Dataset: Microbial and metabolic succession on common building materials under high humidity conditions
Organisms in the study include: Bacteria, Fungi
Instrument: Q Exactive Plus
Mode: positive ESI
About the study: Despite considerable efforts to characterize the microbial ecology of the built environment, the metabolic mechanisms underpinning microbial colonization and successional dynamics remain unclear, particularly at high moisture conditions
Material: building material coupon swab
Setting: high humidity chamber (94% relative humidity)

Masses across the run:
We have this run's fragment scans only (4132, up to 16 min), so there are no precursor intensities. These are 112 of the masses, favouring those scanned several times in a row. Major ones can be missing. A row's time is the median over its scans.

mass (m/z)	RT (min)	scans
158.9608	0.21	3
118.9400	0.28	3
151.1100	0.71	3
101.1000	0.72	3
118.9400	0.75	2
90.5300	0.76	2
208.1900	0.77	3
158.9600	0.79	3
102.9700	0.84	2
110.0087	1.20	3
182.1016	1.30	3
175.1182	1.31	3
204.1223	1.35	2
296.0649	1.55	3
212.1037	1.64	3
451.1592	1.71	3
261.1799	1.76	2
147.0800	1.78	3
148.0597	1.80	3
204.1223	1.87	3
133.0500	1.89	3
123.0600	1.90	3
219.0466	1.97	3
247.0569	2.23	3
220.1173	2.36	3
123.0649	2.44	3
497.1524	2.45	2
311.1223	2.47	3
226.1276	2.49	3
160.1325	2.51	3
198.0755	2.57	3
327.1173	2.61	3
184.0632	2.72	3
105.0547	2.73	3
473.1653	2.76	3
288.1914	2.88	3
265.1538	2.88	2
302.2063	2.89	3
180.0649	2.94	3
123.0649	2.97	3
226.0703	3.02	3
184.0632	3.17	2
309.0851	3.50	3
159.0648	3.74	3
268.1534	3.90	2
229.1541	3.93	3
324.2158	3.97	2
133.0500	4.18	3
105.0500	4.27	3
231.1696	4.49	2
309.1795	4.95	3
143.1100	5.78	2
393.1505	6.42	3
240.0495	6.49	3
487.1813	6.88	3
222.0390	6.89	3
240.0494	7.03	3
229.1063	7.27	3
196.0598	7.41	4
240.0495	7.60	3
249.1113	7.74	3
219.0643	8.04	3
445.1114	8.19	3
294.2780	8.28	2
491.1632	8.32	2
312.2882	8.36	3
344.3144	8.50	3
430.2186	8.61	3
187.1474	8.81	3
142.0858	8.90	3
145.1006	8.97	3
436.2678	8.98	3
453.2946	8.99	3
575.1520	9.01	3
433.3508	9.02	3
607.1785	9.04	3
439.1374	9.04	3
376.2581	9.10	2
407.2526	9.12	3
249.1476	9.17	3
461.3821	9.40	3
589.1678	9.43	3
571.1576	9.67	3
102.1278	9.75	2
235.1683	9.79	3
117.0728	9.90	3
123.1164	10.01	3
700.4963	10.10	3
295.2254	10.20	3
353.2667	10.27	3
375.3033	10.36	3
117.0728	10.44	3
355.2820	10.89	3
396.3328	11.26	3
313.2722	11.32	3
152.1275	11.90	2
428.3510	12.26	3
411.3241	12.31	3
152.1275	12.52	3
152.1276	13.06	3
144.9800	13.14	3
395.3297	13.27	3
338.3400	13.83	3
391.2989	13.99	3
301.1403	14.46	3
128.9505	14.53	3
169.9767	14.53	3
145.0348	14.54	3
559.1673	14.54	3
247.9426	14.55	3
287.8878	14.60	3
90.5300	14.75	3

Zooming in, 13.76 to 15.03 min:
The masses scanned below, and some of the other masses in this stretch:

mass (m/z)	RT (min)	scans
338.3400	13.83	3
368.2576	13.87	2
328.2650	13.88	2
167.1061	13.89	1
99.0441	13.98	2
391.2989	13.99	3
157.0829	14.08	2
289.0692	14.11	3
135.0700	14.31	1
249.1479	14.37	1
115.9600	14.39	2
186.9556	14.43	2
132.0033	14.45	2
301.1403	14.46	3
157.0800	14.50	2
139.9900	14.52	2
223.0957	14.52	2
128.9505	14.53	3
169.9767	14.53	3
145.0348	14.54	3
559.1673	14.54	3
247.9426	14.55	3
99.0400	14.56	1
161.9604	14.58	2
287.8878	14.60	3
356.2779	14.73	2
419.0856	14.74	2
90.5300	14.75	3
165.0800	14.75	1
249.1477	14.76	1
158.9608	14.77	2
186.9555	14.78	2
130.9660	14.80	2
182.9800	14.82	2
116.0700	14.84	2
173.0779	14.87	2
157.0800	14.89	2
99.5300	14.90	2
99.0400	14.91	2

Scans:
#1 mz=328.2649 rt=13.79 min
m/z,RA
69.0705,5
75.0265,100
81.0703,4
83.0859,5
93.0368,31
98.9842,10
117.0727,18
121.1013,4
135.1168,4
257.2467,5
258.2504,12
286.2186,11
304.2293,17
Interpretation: Losses from the precursor: C3H6 to 286.2186. By mass alone: 83.0859 C6H11+. Tentative formulas, best first: C19H38NOS+, score 0.23.

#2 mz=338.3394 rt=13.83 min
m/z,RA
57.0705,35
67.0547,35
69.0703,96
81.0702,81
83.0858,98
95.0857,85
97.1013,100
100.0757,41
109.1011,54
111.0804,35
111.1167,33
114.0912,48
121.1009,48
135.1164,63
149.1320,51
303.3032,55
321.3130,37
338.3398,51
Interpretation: Composition C22H44NO+; not identified further. Likely class: Fatty Acyls.
Peak formulas, by exact mass: m/z 338.3398 C22H44NO+ (precursor); m/z 303.3032 C22H39+ loss of H2O + NH3; m/z 149.1320 C11H17+; m/z 135.1164 C10H15+; m/z 121.1009 C9H13+; m/z 114.0912 C6H12NO+; m/z 111.1167 C8H15+; m/z 111.0804 C7H11O+; m/z 109.1011 C8H13+; m/z 100.0757 C5H10NO+; m/z 97.1013 C7H13+; m/z 95.0857 C7H11+; m/z 83.0858 C6H11+; m/z 81.0702 C6H9+; m/z 69.0703 C5H9+; m/z 67.0547 C5H7+; m/z 57.0705 C4H9+

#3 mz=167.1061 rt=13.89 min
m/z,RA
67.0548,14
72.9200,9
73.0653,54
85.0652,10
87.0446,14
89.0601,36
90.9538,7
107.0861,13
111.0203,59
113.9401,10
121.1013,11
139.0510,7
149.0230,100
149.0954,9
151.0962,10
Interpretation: Losses from the precursor: CH2O2 to 121.1013, C2H4O2 to 107.0861, C6H6 to 89.0601. By mass alone: 121.1013 C9H13+, 107.0861 C8H11+, 89.0601 C4H9O2+, 87.0446 C4H7O2+, 85.0652 C5H9O+, 73.0653 C4H9O+, 67.0548 C5H7+.

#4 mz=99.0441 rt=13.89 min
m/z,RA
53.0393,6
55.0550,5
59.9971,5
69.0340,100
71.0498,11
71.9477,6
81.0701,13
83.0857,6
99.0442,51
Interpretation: Tentative composition C5H7O2+.
Peak formulas, by exact mass: m/z 99.0442 C5H7O2+ (precursor); m/z 71.0498 C4H7O+ loss of CO; m/z 69.0340 C4H5O+ loss of CH2O; m/z 55.0550 C4H7+ loss of CO2; m/z 53.0393 C4H5+ loss of CH2O2

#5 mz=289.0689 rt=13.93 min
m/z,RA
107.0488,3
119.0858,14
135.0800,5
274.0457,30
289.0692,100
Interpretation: Likely formula C15H12O6 ([M+H]+, ion C15H13O6+). Likely class: Benzopyrans.
Peak formulas, by exact mass: m/z 289.0692 C15H13O6+ (precursor); m/z 274.0457 C14H10O6+•; m/z 107.0488 C7H7O+ loss of C8H6O5

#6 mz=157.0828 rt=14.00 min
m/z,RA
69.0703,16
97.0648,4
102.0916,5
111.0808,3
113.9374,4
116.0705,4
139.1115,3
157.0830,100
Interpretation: Likely 2-(2-Ethoxyethoxy)ethanol, CCOCCOCCO (C6H14O3, [M+Na]+). Likely class: Organooxygen compounds. Another ion of the same compound would help confirm this.
Peak formulas, by exact mass: m/z 157.0830 C6H14NaO3+ (precursor); m/z 97.0648 C6H9O+; m/z 69.0703 C5H9+

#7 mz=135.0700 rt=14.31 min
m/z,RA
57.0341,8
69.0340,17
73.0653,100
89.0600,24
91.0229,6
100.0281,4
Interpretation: By mass alone: 73.0653 C4H9O+, 69.0340 C4H5O+.

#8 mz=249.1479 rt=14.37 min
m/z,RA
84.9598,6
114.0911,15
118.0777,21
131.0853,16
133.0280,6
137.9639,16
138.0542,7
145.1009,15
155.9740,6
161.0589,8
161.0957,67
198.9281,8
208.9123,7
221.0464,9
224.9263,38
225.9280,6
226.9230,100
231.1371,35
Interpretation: Likely formula C15H20O3 ([M+H]+, ion C15H21O3+). Some main peaks are unassigned, so the spectrum may be mixed.

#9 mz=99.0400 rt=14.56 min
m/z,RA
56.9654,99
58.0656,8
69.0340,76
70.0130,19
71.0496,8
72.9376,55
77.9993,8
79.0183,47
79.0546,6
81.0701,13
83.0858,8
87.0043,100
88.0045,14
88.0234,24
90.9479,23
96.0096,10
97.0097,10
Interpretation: No annotation.

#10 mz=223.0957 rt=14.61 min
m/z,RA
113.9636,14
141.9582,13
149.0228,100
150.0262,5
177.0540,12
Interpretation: [M+H]+ of C12H14O4: Diethyl phthalate, CCOC(=O)c1ccccc1C(=O)OCC. Likely class: Benzene and substituted derivatives.
Chance of each structure for C12H14O4 [M+H]+: Diethyl phthalate, CCOC(=O)c1ccccc1C(=O)OCC 95%; none of these 5%
Peak formulas, by exact mass: m/z 177.0540 C10H9O3+ loss of C2H6O; m/z 149.0228 C8H5O3+ loss of C4H10O

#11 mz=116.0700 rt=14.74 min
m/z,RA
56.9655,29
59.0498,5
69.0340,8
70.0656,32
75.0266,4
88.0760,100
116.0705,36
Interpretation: Likely formula C5H9NO2 ([M+H]+, ion C5H10NO2+).
Peak formulas, by exact mass: m/z 116.0705 C5H10NO2+ (precursor); m/z 88.0760 C4H10NO+ loss of CO; m/z 70.0656 C4H8N+ loss of CH2O2; m/z 69.0340 C4H5O+ loss of CH5NO; m/z 59.0498 C3H7O+ loss of C2H3NO

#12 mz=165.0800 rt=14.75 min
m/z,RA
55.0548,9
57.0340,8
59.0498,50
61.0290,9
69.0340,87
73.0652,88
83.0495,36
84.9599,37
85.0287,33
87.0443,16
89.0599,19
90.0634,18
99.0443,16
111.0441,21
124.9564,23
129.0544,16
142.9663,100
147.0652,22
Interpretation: By mass alone: 111.0441 C6H7O2+, 99.0443 C5H7O2+, 73.0652 C4H9O+, 59.0498 C3H7O+, 57.0340 C3H5O+, 55.0548 C4H7+.

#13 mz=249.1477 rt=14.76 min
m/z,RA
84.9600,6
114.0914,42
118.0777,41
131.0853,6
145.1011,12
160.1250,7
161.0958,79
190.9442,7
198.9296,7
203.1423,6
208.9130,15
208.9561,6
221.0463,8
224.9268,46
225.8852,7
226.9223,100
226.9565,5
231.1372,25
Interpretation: Likely formula C15H20O3 ([M+H]+, ion C15H21O3+). Some main peaks are unassigned, so the spectrum may be mixed.

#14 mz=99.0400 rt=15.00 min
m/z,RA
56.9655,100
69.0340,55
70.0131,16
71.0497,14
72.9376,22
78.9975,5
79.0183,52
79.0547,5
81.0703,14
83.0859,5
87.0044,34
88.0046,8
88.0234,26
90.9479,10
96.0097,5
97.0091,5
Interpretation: Unassigned.

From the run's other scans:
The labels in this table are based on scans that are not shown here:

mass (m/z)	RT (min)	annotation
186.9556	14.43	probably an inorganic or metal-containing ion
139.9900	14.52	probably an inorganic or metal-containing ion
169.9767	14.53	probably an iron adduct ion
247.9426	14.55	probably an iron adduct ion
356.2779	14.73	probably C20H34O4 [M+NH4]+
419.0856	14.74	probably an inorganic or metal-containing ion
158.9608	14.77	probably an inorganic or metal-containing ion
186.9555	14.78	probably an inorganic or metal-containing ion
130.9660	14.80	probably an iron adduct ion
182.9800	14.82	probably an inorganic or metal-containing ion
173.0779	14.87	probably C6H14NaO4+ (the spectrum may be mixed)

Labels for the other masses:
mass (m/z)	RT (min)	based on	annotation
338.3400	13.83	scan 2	C22H44NO+
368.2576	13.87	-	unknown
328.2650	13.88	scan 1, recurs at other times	unknown (perhaps background, or a peak's tail)
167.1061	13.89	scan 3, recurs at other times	unknown (perhaps background, or a peak's tail)
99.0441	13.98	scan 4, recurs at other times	tentatively C5H7O2+ (perhaps background, or a peak's tail)
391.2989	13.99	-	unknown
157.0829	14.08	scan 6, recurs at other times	likely 2-(2-Ethoxyethoxy)ethanol, C6H14O3 [M+Na]+, usually a lab contaminant (perhaps background, or a peak's tail)
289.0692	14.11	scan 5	probably C15H12O6 [M+H]+
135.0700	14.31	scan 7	unknown
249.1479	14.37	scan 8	probably C15H20O3 [M+H]+ (the spectrum may be mixed)
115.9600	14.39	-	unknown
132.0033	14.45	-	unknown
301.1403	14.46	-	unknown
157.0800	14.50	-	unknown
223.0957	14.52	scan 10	Diethyl phthalate, C12H14O4 [M+H]+, usually a lab contaminant
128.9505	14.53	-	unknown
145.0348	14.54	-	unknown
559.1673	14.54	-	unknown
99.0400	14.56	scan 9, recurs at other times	unknown (perhaps background, or a peak's tail)
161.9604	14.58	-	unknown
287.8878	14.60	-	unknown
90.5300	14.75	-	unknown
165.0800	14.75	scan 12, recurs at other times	unknown (perhaps background, or a peak's tail)
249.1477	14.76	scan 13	probably C15H20O3 [M+H]+ (the spectrum may be mixed)
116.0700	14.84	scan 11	probably C5H9NO2 [M+H]+
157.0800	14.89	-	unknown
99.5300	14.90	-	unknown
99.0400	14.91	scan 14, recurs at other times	unknown (perhaps background, or a peak's tail)